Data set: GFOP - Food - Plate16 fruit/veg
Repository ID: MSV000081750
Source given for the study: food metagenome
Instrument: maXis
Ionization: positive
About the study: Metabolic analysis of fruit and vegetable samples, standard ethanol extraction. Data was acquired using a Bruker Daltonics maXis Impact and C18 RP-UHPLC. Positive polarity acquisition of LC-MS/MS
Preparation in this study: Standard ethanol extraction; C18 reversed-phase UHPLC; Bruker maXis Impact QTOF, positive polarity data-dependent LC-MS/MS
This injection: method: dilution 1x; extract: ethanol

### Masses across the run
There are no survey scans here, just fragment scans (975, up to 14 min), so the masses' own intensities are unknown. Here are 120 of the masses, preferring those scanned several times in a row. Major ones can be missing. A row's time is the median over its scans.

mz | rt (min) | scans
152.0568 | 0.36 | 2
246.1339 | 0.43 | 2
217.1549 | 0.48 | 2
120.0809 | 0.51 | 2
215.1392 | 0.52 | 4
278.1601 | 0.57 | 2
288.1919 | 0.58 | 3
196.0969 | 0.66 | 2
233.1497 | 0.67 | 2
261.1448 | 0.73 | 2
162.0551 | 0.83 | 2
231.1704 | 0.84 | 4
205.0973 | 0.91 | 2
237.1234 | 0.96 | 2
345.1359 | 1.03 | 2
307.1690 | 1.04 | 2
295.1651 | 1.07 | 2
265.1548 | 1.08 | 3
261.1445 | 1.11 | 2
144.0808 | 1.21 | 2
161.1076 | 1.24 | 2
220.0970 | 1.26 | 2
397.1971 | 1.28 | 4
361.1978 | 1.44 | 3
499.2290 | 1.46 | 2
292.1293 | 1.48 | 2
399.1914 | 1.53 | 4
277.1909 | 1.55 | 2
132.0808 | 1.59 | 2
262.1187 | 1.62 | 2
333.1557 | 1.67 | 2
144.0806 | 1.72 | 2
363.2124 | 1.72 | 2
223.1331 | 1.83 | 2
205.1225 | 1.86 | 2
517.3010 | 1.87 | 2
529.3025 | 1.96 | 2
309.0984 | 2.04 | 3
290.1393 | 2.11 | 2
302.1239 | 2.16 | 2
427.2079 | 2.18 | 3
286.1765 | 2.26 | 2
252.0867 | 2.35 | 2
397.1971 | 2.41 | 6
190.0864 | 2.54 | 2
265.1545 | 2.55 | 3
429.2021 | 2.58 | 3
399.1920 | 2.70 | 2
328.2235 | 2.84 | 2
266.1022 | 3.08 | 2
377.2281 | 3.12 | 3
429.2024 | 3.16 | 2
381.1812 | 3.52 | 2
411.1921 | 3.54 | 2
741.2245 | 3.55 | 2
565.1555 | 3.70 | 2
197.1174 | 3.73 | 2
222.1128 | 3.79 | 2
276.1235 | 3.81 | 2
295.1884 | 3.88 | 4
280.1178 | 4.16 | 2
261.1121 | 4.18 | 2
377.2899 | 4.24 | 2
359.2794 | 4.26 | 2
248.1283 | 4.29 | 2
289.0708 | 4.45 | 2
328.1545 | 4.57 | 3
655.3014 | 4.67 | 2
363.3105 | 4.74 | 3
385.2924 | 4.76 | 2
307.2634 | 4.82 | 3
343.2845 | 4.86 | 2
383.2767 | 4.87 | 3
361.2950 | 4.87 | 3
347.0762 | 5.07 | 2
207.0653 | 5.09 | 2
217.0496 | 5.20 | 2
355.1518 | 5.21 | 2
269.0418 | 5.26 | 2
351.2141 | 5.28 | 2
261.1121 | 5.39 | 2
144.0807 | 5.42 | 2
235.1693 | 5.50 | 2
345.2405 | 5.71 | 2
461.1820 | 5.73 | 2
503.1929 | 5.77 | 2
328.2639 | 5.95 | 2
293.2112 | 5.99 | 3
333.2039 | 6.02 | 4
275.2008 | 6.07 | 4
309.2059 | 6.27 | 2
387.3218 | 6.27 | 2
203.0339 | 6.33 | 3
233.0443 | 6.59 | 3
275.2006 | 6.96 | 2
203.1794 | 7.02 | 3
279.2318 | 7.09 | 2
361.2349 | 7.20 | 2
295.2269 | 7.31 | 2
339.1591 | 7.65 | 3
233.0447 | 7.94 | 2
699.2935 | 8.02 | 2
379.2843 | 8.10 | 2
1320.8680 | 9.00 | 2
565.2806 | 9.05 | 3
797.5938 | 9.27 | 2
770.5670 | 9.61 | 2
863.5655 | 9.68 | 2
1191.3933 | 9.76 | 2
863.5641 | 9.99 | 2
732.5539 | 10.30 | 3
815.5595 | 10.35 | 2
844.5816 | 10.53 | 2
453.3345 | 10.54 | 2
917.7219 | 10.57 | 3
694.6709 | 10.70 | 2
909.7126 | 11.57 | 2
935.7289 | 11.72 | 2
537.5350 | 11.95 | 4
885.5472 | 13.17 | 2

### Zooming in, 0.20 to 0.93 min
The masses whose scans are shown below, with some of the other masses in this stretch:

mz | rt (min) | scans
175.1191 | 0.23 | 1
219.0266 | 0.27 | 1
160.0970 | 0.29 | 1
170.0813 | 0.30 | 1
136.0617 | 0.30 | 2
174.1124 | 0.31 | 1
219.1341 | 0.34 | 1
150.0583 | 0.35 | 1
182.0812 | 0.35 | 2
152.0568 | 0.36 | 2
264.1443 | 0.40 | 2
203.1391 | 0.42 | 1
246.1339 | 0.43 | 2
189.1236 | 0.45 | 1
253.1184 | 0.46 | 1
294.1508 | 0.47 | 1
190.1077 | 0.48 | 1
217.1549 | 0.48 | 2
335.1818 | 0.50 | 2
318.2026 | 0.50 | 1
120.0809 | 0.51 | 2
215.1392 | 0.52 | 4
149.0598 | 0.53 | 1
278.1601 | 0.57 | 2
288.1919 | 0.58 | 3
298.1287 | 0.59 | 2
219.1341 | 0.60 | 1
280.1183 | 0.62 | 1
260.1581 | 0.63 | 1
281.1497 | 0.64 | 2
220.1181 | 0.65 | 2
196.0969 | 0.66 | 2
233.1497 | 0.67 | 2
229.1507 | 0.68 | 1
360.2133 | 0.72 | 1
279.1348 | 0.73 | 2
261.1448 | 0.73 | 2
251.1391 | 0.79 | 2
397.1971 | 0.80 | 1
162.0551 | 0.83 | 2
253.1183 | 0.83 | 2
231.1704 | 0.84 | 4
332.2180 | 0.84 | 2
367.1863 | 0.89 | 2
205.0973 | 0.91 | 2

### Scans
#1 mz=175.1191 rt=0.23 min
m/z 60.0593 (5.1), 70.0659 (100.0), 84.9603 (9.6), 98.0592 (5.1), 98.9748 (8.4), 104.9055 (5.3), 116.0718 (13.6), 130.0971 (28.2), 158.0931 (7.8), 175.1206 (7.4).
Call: Likely Arginine, NC(N)=NCCCC(N)C(=O)O (C6H14N4O2, [M+H]+).
Candidates for C6H14N4O2 [M+H]+, with the chance of each: Arginine, NC(N)=NCCCC(N)C(=O)O (83%); not listed (17%)
Peak assignments: m/z 70.0659 C4H8N+ (loss of C2H7N3O2); m/z 98.0592 C5H8NO+ (loss of CH7N3O); m/z 130.0971 C5H12N3O+ (loss of CH3NO); m/z 158.0931 C6H12N3O2+ (loss of NH3); m/z 175.1206 C6H15N4O2+ precursor

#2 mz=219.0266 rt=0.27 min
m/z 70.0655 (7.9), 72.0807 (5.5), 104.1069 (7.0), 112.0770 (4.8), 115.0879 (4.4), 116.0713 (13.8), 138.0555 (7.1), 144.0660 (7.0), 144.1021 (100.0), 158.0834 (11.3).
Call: Fragments with one fitting formula: 70.0655 C4H8N+.

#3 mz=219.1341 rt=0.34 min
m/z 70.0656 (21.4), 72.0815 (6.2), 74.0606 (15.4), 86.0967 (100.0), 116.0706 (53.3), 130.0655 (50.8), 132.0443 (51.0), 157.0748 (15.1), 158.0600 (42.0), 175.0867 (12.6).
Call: C9H19N2O4+; most likely C9H18N2O4 as [M+H]+. No structure assigned.
Peak assignments: m/z 70.0656 C4H8N+ (loss of C5H11NO4); m/z 72.0815 C4H10N+ (loss of C5H9NO4); m/z 74.0606 C3H8NO+ (loss of C6H11NO3); m/z 86.0967 C5H12N+ (loss of C4H7NO4); m/z 116.0706 C5H10NO2+ (loss of C4H9NO2); m/z 130.0655 C9H8N+

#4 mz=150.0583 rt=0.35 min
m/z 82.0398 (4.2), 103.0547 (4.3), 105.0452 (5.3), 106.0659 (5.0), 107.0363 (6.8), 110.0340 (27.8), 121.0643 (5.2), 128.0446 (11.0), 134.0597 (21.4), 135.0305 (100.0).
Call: Best ion formula, uncertain: C5H12NO2S+. The call may need more than this one scan. Some main peaks are unassigned, so the spectrum may be mixed.

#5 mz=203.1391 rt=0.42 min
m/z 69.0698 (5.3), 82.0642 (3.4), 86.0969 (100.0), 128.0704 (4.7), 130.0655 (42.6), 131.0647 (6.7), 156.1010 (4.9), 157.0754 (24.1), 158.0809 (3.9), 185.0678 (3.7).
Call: Best ion formula, uncertain: C9H19N2O3+. The call may need more than this one scan.
Peak assignments: m/z 69.0698 C5H9+ (loss of C4H10N2O3); m/z 86.0969 C5H12N+ (loss of C4H7NO3); m/z 128.0704 C6H10NO2+ (loss of C3H9NO); m/z 156.1010 C8H14NO2+ (loss of CH5NO)

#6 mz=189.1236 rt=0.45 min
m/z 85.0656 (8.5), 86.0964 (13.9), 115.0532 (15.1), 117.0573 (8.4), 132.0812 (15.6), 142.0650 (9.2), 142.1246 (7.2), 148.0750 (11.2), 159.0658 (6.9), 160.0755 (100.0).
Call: C8H17N2O3+; most likely C8H16N2O3 as [M+H]+. No structure assigned. Some main peaks are unassigned, so the spectrum may be mixed.

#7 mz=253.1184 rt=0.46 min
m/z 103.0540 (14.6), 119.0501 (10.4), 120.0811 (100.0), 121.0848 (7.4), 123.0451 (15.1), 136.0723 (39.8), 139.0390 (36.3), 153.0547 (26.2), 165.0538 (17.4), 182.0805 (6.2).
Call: C12H17N2O4+; most likely C12H16N2O4 as [M+H]+. No structure assigned.
Candidates for C12H16N2O4 [M+H]+, with the chance of each: H-Phe-Ser-OH, NC(Cc1ccccc1)C(=O)NC(CO)C(=O)O (45%); not listed (55%)
Peak assignments: m/z 103.0540 C8H7+ (loss of C4H10N2O4); m/z 119.0501 C8H7O+ (loss of C4H10N2O3); m/z 120.0811 C8H10N+ (loss of C4H7NO4); m/z 139.0390 C7H7O3+ (loss of C5H10N2O); m/z 153.0547 C8H9O3+ (loss of C4H8N2O); m/z 165.0538 C9H9O3+ (loss of C3H8N2O); m/z 182.0805 C9H12NO3+ (loss of C3H5NO)

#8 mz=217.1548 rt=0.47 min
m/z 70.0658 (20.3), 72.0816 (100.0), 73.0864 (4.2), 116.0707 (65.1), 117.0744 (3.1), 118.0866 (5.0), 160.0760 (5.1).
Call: Best ion formula, uncertain: C10H21N2O3+. The call may need more than this one scan.
Candidates for C10H20N2O3 [M+H]+, with the chance of each: Valylvaline, CC(C)C(N)C(=O)NC(C(=O)O)C(C)C (10%); not listed (90%)
Peak assignments: m/z 70.0658 C4H8N+ (loss of C6H13NO3); m/z 72.0816 C4H10N+ (loss of C6H11NO3); m/z 116.0707 C5H10NO2+ (loss of C5H11NO); m/z 118.0866 C5H12NO2+ (loss of C5H9NO)

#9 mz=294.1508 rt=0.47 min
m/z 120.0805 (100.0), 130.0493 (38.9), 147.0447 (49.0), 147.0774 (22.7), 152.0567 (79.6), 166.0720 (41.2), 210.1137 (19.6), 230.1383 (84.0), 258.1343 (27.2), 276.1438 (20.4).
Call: Fragments with one fitting formula: 120.0805 C8H10N+. Often a marker: 120.0805 (phenylalanine immonium); isomers are possible.

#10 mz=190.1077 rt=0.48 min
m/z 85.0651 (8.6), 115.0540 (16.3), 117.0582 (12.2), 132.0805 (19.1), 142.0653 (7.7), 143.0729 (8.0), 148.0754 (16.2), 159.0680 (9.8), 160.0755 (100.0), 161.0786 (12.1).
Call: Best ion formula, uncertain: C8H16NO4+. The call may need more than this one scan. Some main peaks are unassigned, so the spectrum may be mixed.

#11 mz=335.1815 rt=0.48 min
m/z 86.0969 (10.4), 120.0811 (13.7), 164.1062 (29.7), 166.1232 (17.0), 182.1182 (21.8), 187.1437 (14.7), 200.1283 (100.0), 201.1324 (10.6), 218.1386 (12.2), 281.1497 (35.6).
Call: C14H27N2O7+ fits the precursor's mass; [M+H]+ of C14H26N2O7. Structure not assigned.
Peak assignments: m/z 86.0969 C5H12N+; m/z 120.0811 C8H10N+; m/z 164.1062 C10H14NO+; m/z 166.1232 C10H16NO+ (loss of C4H11NO6); m/z 182.1182 C10H16NO2+ (loss of C4H11NO5); m/z 187.1437 C9H19N2O2+ (loss of C5H8O5); m/z 200.1283 C10H18NO3+ (loss of C4H9NO4); m/z 218.1386 C10H20NO4+ (loss of C4H7NO3); m/z 281.1497 C14H21N2O4+ (loss of 3 H2O)

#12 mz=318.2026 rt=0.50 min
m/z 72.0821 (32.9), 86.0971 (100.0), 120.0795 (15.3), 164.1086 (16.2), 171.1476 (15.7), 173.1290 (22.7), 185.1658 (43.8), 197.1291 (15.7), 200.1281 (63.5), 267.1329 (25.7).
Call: Best ion formula, uncertain: C14H28N3O5+.
Candidates for C14H27N3O5 [M+H]+, with the chance of each: Leu-Val-Ser, CC(C)CC(N)C(=O)NC(C(=O)NC(CO)C(=O)O)C(C)C (15%); Val-Leu-Ser, CC(C)CC(NC(=O)C(N)C(C)C)C(=O)NC(CO)C(=O)O (8%); Leu-Ser-Val, CC(C)CC(N)C(=O)NC(CO)C(=O)NC(C(=O)O)C(C)C (5%); Val-Ile-Ser, CCC(C)C(NC(=O)C(N)C(C)C)C(=O)NC(CO)C(=O)O (4%); Ser-Ile-Val, CCC(C)C(NC(=O)C(N)CO)C(=O)NC(C(=O)O)C(C)C (4%); not listed (64%)
Peak assignments: m/z 86.0971 C5H12N+; m/z 173.1290 C8H17N2O2+ (loss of C6H11NO3); m/z 185.1658 C10H21N2O+ (loss of C4H7NO4); m/z 197.1291 C10H17N2O2+ (loss of C4H11NO3); m/z 200.1281 C10H18NO3+ (loss of C4H10N2O2)

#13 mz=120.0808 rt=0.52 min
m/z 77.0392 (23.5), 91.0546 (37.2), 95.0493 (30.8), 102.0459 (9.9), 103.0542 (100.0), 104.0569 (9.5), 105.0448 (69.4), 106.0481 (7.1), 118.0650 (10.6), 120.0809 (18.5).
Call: The ion is C8H10N+.
Peak assignments: m/z 77.0392 C6H5+ (loss of C2H5N); m/z 91.0546 C7H7+ (loss of CH3N); m/z 103.0542 C8H7+ (loss of NH3); m/z 120.0809 C8H10N+ precursor

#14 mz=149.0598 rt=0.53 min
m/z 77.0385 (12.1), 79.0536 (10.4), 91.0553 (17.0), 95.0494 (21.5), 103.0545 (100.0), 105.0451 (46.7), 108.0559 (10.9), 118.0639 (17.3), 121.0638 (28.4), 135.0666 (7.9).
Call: C9H9O2+; most likely C9H8O2 as [M+H]+. No structure assigned.
Candidates for C9H8O2 [M+H]+, with the chance of each: 3-Isochromanone, O=C1Cc2ccccc2CO1 (10%); 3,4-dihydroisocoumarin, O=C1OCCc2ccccc21 (6%); Cinnamic acid, O=C(O)C=Cc1ccccc1 (3%); not listed (81%)
Peak assignments: m/z 77.0385 C6H5+ (loss of C3H4O2); m/z 79.0536 C6H7+ (loss of C3H2O2); m/z 95.0494 C6H7O+ (loss of C3H2O); m/z 103.0545 C8H7+ (loss of CH2O2)

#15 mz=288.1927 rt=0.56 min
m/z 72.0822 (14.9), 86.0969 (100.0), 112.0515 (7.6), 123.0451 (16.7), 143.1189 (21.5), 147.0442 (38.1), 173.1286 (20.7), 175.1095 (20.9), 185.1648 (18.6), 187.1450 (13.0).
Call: Best ion formula, uncertain: C13H26N3O4+. A better scan would help confirm this.
Candidates for C13H25N3O4 [M+H]+, with the chance of each: Leu-Gly-Val, CC(C)CC(N)C(=O)NCC(=O)NC(C(=O)O)C(C)C (10%); Val-Gly-Ile, CCC(C)C(NC(=O)CNC(=O)C(N)C(C)C)C(=O)O (4%); Ile-Gly-Val, CCC(C)C(N)C(=O)NCC(=O)NC(C(=O)O)C(C)C (4%); Gly-Leu-Val, CC(C)CC(NC(=O)CN)C(=O)NC(C(=O)O)C(C)C (3%); Val-Ile-Gly, CCC(C)C(NC(=O)C(N)C(C)C)C(=O)NCC(=O)O (3%); not listed (76%)
Peak assignments: m/z 86.0969 C5H12N+; m/z 112.0515 C4H6N3O+ (loss of C9H20O3); m/z 123.0451 C7H7O2+; m/z 143.1189 C7H15N2O+ (loss of C6H11NO3); m/z 147.0442 C9H7O2+; m/z 173.1286 C8H17N2O2+ (loss of C5H9NO2); m/z 175.1095 C10H13N3+•; m/z 185.1648 C10H21N2O+ (loss of C3H5NO3); m/z 187.1450 C9H19N2O2+ (loss of C4H7NO2)

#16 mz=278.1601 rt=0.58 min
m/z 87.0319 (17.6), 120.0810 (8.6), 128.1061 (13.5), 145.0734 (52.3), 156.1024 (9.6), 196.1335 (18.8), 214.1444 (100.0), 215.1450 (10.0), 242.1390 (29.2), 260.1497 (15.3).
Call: C12H24NO6+; most likely C12H23NO6 as [M+H]+. No structure assigned.
Peak assignments: m/z 120.0810 C8H10N+; m/z 128.1061 C7H14NO+ (loss of C5H10O5); m/z 156.1024 C8H14NO2+ (loss of C4H10O4); m/z 196.1335 C11H18NO2+; m/z 214.1444 C11H20NO3+ (loss of CH2O2 + H2O); m/z 242.1390 C12H20NO4+ (loss of 2 H2O); m/z 260.1497 C12H22NO5+ (loss of H2O)

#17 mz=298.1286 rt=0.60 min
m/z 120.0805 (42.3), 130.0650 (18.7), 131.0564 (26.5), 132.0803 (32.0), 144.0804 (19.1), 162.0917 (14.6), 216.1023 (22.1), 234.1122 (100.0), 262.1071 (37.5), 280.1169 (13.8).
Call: C14H20NO6+; most likely C14H19NO6 as [M+H]+. No structure assigned. Likely class: Carboxylic acids and derivatives.
Candidates for C14H19NO6 [M+H]+, with the chance of each: O=C(O)C(Cc1ccccc1)NCC1(O)OCC(O)C1O (28%); O=CC(NC(Cc1ccccc1)C(=O)O)C(O)C(O)CO (in silico) (5%); O=C(O)C(Cc1ccccc1)N=CC(O)C(O)C(O)CO (in silico) (3%); not listed (64%)
Peak assignments: m/z 120.0805 C8H10N+ (loss of C6H10O6); m/z 130.0650 C9H8N+ (loss of C5H12O6); m/z 132.0803 C9H10N+ (loss of C5H10O6); m/z 144.0804 C10H10N+ (loss of C4H10O6); m/z 162.0917 C10H12NO+ (loss of C4H8O5); m/z 216.1023 C13H14NO2+; m/z 234.1122 C13H16NO3+ (loss of CH2O2 + H2O); m/z 262.1071 C14H16NO4+ (loss of 2 H2O)

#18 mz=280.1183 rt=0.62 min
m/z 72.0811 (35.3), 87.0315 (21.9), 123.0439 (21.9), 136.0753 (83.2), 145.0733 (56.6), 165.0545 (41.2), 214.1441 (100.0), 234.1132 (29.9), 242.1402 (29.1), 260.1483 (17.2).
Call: C14H18NO5+; most likely C14H17NO5 as [M+H]+. No structure assigned.
Candidates for C14H17NO5 [M+H]+, with the chance of each: CC(=O)CCC(=O)NC(Cc1ccc(O)cc1)C(=O)O (in silico) (10%); not listed (90%)
Peak assignments: m/z 72.0811 C4H10N+; m/z 123.0439 C7H7O2+ (loss of C7H11NO3); m/z 136.0753 C8H10NO+ (loss of C6H8O4); m/z 165.0545 C9H9O3+ (loss of C5H9NO2); m/z 234.1132 C13H16NO3+ (loss of CH2O2)

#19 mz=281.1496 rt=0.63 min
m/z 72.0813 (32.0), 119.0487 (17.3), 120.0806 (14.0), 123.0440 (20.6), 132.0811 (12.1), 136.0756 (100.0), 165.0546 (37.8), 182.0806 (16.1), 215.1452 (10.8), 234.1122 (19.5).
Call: C14H21N2O4+; most likely C14H20N2O4 as [M+H]+. No structure assigned.
Candidates for C14H20N2O4 [M+H]+, with the chance of each: CCCC(N)C(=O)NC(Cc1ccc(O)cc1)C(=O)O (11%); Tyrosyl-Valine, CC(C)C(NC(=O)C(N)Cc1ccc(O)cc1)C(=O)O (5%); CCC(CN)C(=O)NC(Cc1ccc(O)cc1)C(=O)O (3%); not listed (81%)
Peak assignments: m/z 72.0813 C4H10N+; m/z 119.0487 C8H7O+ (loss of C6H14N2O3); m/z 120.0806 C8H10N+ (loss of C6H11NO4); m/z 123.0440 C7H7O2+ (loss of C7H14N2O2); m/z 132.0811 C9H10N+ (loss of C5H11NO4); m/z 136.0756 C8H10NO+ (loss of C6H11NO3); m/z 165.0546 C9H9O3+ (loss of C5H12N2O); m/z 182.0806 C9H12NO3+ (loss of C5H9NO); m/z 234.1122 C13H16NO3+ (loss of CH5NO)

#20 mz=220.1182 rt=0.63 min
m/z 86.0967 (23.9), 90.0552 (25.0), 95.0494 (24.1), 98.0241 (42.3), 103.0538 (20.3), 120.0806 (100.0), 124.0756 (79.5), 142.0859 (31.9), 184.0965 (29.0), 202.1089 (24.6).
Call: Tentatively pantothenic acid, CC(C)(CO)C(O)C(=O)NCCC(=O)O (C9H17NO5, [M+H]+).
Candidates for C9H17NO5 [M+H]+, with the chance of each: pantothenic acid, CC(C)(CO)C(O)C(=O)NCCC(=O)O (63%); 3-[(3,5-dihydroxy-3-methylpentanoyl)amino]propanoic acid, CC(O)(CCO)CC(=O)NCCC(=O)O (8%); 3-[(2,4-dihydroxy-4-methylpentanoyl)amino]propanoic acid, CC(C)(O)CC(O)C(=O)NCCC(=O)O (4%); 3-[(2,5-dihydroxy-4-methylpentanoyl)amino]propanoic acid, CC(CO)CC(O)C(=O)NCCC(=O)O (4%); not listed (21%)
Peak assignments: m/z 86.0967 C5H12N+ (loss of C4H6O5); m/z 90.0552 C3H8NO2+ (loss of C6H10O3); m/z 95.0494 C6H7O+; m/z 98.0241 C4H4NO2+; m/z 103.0538 C8H7+; m/z 120.0806 C8H10N+; m/z 124.0756 C7H10NO+; m/z 142.0859 C7H12NO2+ (loss of C2H6O3); m/z 184.0965 C9H14NO3+ (loss of 2 H2O)

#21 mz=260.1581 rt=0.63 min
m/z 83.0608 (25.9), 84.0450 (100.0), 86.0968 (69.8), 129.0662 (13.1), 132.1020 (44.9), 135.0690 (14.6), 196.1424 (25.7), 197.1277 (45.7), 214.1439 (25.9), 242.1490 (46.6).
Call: Losses from the precursor: CH2O2 + H2O to 196.1424. Fragments with one fitting formula: 132.1020 C6H14NO2+, 86.0968 C5H12N+. Often a marker: 86.0968 (leucine or isoleucine immonium); isomers are possible.

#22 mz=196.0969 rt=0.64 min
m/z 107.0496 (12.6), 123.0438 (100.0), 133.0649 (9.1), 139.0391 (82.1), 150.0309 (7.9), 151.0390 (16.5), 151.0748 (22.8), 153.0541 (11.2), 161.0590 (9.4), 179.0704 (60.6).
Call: The ion is C10H14NO3+.
Peak assignments: m/z 107.0496 C7H7O+ (loss of C3H7NO2); m/z 123.0438 C7H7O2+ (loss of C3H7NO); m/z 133.0649 C9H9O+ (loss of CH5NO2); m/z 139.0391 C7H7O3+ (loss of C3H7N); m/z 151.0390 C8H7O3+ (loss of C2H7N); m/z 151.0748 C9H11O2+ (loss of CH3NO); m/z 153.0541 C8H9O3+ (loss of C2H5N); m/z 161.0590 C10H9O2+ (loss of H2O + NH3); m/z 179.0704 C10H11O3+ (loss of NH3)

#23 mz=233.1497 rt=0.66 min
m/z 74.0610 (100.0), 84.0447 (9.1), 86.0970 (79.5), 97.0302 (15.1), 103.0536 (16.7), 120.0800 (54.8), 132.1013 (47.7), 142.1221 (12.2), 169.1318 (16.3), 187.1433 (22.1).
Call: Best ion formula, uncertain: C10H21N2O4+. This ion alone may not settle the call.
Peak assignments: m/z 74.0610 C3H8NO+ (loss of C7H13NO3); m/z 84.0447 C4H6NO+ (loss of C6H15NO3); m/z 86.0970 C5H12N+ (loss of C5H9NO4); m/z 103.0536 C8H7+; m/z 120.0800 C8H10N+; m/z 132.1013 C6H14NO2+ (loss of C4H7NO2); m/z 142.1221 C8H16NO+ (loss of C2H5NO3); m/z 187.1433 C9H19N2O2+ (loss of CH2O2)

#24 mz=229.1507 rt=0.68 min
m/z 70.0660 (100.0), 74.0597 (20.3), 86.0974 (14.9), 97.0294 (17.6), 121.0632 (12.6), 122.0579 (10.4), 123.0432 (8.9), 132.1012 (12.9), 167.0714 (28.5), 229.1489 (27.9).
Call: Fragments with one fitting formula: 74.0597 C3H8NO+.

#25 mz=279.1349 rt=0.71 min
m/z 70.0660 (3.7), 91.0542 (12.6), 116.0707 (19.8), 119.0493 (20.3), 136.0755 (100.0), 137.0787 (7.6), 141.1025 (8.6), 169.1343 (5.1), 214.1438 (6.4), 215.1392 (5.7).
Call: Formula C14H18N2O4, ion [M+H]+. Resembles tyrosyl-proline (C(c1ccc(O)cc1)C(N)C(=O)N1CCCC1C(=O)O) but not peak for peak; possibly an isomer.
Peak assignments: m/z 70.0660 C4H8N+; m/z 91.0542 C7H7+ (loss of C7H12N2O4); m/z 116.0707 C5H10NO2+ (loss of C9H9NO2); m/z 119.0493 C8H7O+ (loss of C6H12N2O3); m/z 136.0755 C8H10NO+ (loss of C6H9NO3)

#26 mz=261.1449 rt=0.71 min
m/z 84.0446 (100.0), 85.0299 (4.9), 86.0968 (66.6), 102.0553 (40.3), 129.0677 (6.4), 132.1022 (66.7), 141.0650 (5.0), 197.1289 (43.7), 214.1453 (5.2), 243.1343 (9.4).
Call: C11H21N2O5+; most likely C11H20N2O5 as [M+H]+. No structure assigned.
Candidates for C11H20N2O5 [M+H]+, with the chance of each: Glu-Leu, CC(C)CC(NC(=O)C(N)CCC(=O)O)C(=O)O (50%); glutamylisoleucine, CCC(C)C(NC(=O)C(N)CCC(=O)O)C(=O)O (4%); not listed (46%)
Peak assignments: m/z 84.0446 C4H6NO+ (loss of C7H15NO4); m/z 86.0968 C5H12N+ (loss of C6H9NO5); m/z 102.0553 C4H8NO2+ (loss of C7H13NO3); m/z 132.1022 C6H14NO2+ (loss of C5H7NO3); m/z 141.0650 C6H9N2O2+ (loss of C5H12O3); m/z 197.1289 C10H17N2O2+ (loss of CH2O2 + H2O); m/z 243.1343 C11H19N2O4+ (loss of H2O)

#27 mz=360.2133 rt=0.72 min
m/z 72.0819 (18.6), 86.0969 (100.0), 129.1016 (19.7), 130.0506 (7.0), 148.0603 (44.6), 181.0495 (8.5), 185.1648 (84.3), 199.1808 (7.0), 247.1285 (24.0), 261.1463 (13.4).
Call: C16H30N3O6+; most likely C16H29N3O6 as [M+H]+. No structure assigned.
Candidates for C16H29N3O6 [M+H]+, with the chance of each: Leu-Val-Glu, CC(C)CC(N)C(=O)NC(C(=O)NC(CCC(=O)O)C(=O)O)C(C)C (18%); Ile-Val-Glu, CCC(C)C(N)C(=O)NC(C(=O)NC(CCC(=O)O)C(=O)O)C(C)C (9%); Val-Leu-Glu, CC(C)CC(NC(=O)C(N)C(C)C)C(=O)NC(CCC(=O)O)C(=O)O (4%); not listed (69%)
Peak assignments: m/z 86.0969 C5H12N+; m/z 129.1016 C6H13N2O+; m/z 130.0506 C5H8NO3+; m/z 148.0603 C5H10NO4+; m/z 181.0495 C9H9O4+; m/z 185.1648 C10H21N2O+ (loss of C6H9NO5); m/z 199.1808 C11H23N2O+ (loss of C5H7NO5); m/z 247.1285 C10H19N2O5+ (loss of C6H11NO)

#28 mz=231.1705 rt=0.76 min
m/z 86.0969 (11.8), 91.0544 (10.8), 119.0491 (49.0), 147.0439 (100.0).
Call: The ion is C11H23N2O3+. A better scan would help confirm this. Some main peaks are unassigned, so the spectrum may be mixed.

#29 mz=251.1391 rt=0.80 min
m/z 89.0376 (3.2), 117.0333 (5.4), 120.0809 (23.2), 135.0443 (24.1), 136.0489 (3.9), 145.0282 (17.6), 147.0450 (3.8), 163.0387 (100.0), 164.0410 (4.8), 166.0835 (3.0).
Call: Likely Caffeoyl putrescin, NCCCCNC(=O)C=Cc1ccc(O)c(O)c1 (C13H18N2O3, [M+H]+).
Candidates for C13H18N2O3 [M+H]+, with the chance of each: Caffeoyl putrescin, NCCCCNC(=O)C=Cc1ccc(O)c(O)c1 (86%); not listed (14%)
Peak assignments: m/z 117.0333 C8H5O+ (loss of C5H14N2O2); m/z 120.0809 C8H10N+ (loss of C5H9NO3); m/z 135.0443 C8H7O2+ (piece *C=Cc1ccc(O)c(O)c1); m/z 163.0387 C9H7O3+ caffeoyl acylium

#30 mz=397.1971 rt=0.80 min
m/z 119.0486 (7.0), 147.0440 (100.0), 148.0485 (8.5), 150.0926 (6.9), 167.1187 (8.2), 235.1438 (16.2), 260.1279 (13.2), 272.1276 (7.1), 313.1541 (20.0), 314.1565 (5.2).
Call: C19H29N2O7+; most likely C19H28N2O7 as [M+H]+. No structure assigned. Likely class: Cinnamic acids and derivatives.
Candidates for C19H28N2O7 [M+H]+, with the chance of each: O=C(C=Cc1ccc(O)cc1)NCCCCNCC(=O)C(O)C(O)C(O)CO (in silico) (22%); not listed (78%)
Peak assignments: m/z 119.0486 C8H7O+; m/z 147.0440 C9H7O2+; m/z 167.1187 C9H15N2O+; m/z 235.1438 C13H19N2O2+ (loss of C6H10O5); m/z 260.1279 C15H18NO3+ (loss of C4H11NO4); m/z 272.1276 C16H18NO3+; m/z 313.1541 C18H21N2O3+

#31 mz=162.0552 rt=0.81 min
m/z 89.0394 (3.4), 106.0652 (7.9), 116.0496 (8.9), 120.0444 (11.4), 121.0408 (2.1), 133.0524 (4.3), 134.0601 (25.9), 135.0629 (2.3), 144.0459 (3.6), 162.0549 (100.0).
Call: C9H8NO2+; most likely C9H7NO2 as [M+H]+. No structure assigned.
Peak assignments: m/z 89.0394 C7H5+ (loss of C2H3NO2); m/z 106.0652 C7H8N+ (loss of C2O2); m/z 116.0496 C8H6N+ (loss of CH2O2); m/z 120.0444 C7H6NO+ (loss of C2H2O); m/z 133.0524 C8H7NO+•; m/z 134.0601 C8H8NO+ (loss of CO); m/z 162.0549 C9H8NO2+ precursor

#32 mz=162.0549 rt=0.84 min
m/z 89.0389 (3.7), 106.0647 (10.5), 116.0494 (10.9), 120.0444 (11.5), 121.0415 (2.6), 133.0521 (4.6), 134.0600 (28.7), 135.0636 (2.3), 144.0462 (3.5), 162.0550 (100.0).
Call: C9H8NO2+; most likely C9H7NO2 as [M+H]+. No structure assigned.
Peak assignments: m/z 89.0389 C7H5+ (loss of C2H3NO2); m/z 106.0647 C7H8N+ (loss of C2O2); m/z 116.0494 C8H6N+ (loss of CH2O2); m/z 120.0444 C7H6NO+ (loss of C2H2O); m/z 133.0521 C8H7NO+•; m/z 134.0600 C8H8NO+ (loss of CO); m/z 162.0550 C9H8NO2+ precursor

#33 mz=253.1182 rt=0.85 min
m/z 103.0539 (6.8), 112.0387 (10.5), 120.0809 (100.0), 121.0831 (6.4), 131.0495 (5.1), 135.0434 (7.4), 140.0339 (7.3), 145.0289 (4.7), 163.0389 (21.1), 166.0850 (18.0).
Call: Likely Ser-phe, NC(CO)C(=O)NC(Cc1ccccc1)C(=O)O or a close isomer (C12H16N2O4, [M+H]+). Likely class: Carboxylic acids and derivatives.
Candidates for C12H16N2O4 [M+H]+, with the chance of each: Ser-phe, NC(CO)C(=O)NC(Cc1ccccc1)C(=O)O (43%); not listed (57%)
Peak assignments: m/z 103.0539 C8H7+ (loss of C4H10N2O4); m/z 112.0387 C5H6NO2+ (loss of C7H11NO2); m/z 120.0809 C8H10N+ (loss of C4H7NO4); m/z 131.0495 C9H7O+ (loss of C3H10N2O3); m/z 135.0434 C8H7O2+ (loss of C4H10N2O2); m/z 140.0339 C6H6NO3+ (loss of C6H11NO); m/z 145.0289 C9H5O2+; m/z 163.0389 C9H7O3+ (loss of C3H10N2O)

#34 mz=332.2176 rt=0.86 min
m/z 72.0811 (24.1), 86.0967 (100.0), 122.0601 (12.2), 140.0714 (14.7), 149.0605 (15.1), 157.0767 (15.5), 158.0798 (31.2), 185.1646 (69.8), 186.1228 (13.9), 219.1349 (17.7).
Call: C15H30N3O5+; most likely C15H29N3O5 as [M+H]+. No structure assigned. A better scan would help confirm this.
Peak assignments: m/z 72.0811 C4H10N+; m/z 86.0967 C5H12N+; m/z 122.0601 C7H8NO+; m/z 140.0714 C7H10NO2+ (loss of C8H20N2O3); m/z 149.0605 C9H9O2+; m/z 157.0767 C10H9N2+; m/z 185.1646 C10H21N2O+ (loss of C5H9NO4); m/z 186.1228 C8H16N3O2+ (loss of C7H14O3); m/z 219.1349 C9H19N2O4+ (loss of C6H11NO)

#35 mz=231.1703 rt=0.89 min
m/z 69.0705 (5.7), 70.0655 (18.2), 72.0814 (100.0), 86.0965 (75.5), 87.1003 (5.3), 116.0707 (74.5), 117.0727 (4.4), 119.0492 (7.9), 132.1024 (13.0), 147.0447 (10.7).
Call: C11H23N2O3+; most likely C11H22N2O3 as [M+H]+. No structure assigned. Likely class: Carboxylic acids and derivatives.
Peak assignments: m/z 69.0705 C5H9+ (loss of C6H14N2O3); m/z 70.0655 C4H8N+ (loss of C7H15NO3); m/z 72.0814 C4H10N+ (loss of C7H13NO3); m/z 86.0965 C5H12N+ (loss of C6H11NO3); m/z 116.0707 C5H10NO2+ (loss of C6H13NO); m/z 119.0492 C8H7O+; m/z 132.1024 C6H14NO2+ (loss of C5H9NO)

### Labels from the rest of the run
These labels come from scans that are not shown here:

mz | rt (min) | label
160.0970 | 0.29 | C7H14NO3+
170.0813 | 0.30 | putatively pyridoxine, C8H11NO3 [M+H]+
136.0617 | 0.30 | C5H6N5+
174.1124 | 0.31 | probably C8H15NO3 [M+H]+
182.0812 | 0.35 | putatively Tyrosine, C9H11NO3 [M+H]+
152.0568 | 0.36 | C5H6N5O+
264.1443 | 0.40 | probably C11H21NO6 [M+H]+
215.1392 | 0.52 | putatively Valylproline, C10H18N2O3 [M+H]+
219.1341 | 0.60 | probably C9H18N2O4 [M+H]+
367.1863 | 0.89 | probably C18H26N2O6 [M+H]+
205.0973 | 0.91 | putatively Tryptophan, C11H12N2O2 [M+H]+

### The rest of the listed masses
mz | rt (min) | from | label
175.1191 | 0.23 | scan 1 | likely Arginine, C6H14N4O2 [M+H]+
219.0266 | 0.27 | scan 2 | unknown
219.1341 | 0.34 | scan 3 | probably C9H18N2O4 [M+H]+
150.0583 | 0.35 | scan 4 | tentatively C5H12NO2S+ (the spectrum may be mixed)
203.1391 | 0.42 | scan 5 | tentatively C9H19N2O3+
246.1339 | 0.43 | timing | probably [M+H-H2O]+ of the molecule that gives 264.1443 (C11H21NO6)
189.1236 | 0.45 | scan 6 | probably C8H16N2O3 [M+H]+ (the spectrum may be mixed)
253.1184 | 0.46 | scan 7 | probably C12H16N2O4 [M+H]+
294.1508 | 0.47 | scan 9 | unknown
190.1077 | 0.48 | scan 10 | tentatively C8H16NO4+ (the spectrum may be mixed)
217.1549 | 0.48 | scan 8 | tentatively C10H21N2O3+
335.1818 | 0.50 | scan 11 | probably C14H26N2O7 [M+H]+
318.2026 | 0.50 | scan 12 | tentatively C14H28N3O5+
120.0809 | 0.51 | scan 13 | C8H10N+
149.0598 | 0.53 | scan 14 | probably C9H8O2 [M+H]+
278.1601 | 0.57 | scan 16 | probably C12H23NO6 [M+H]+
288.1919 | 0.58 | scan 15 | tentatively C13H26N3O4+
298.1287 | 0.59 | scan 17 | probably C14H19NO6 [M+H]+
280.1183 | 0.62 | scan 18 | probably C14H17NO5 [M+H]+
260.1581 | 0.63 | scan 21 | unknown
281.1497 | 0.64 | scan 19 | probably C14H20N2O4 [M+H]+
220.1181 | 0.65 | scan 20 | tentatively pantothenic acid, C9H17NO5 [M+H]+
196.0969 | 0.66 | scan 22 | C10H14NO3+
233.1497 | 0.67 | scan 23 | tentatively C10H21N2O4+
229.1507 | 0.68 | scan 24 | unknown
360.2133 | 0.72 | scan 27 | probably C16H29N3O6 [M+H]+
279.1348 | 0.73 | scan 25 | tentatively tyrosyl-proline or an isomer, C14H18N2O4 [M+H]+
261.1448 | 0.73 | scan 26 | probably C11H20N2O5 [M+H]+
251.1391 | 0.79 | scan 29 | likely Caffeoyl putrescin, C13H18N2O3 [M+H]+
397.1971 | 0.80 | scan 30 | probably C19H28N2O7 [M+H]+
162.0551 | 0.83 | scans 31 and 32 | probably C9H7NO2 [M+H]+
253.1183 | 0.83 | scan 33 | likely Ser-phe or an isomer, C12H16N2O4 [M+H]+
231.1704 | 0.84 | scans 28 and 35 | probably C11H22N2O3 [M+H]+
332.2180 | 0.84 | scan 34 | probably C15H29N3O5 [M+H]+

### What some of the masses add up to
- At 0.40 min, 2 masses probably come from one molecule, C11H21NO6: 264.1443 [M+H]+ and 246.1339 [M+H-H2O]+.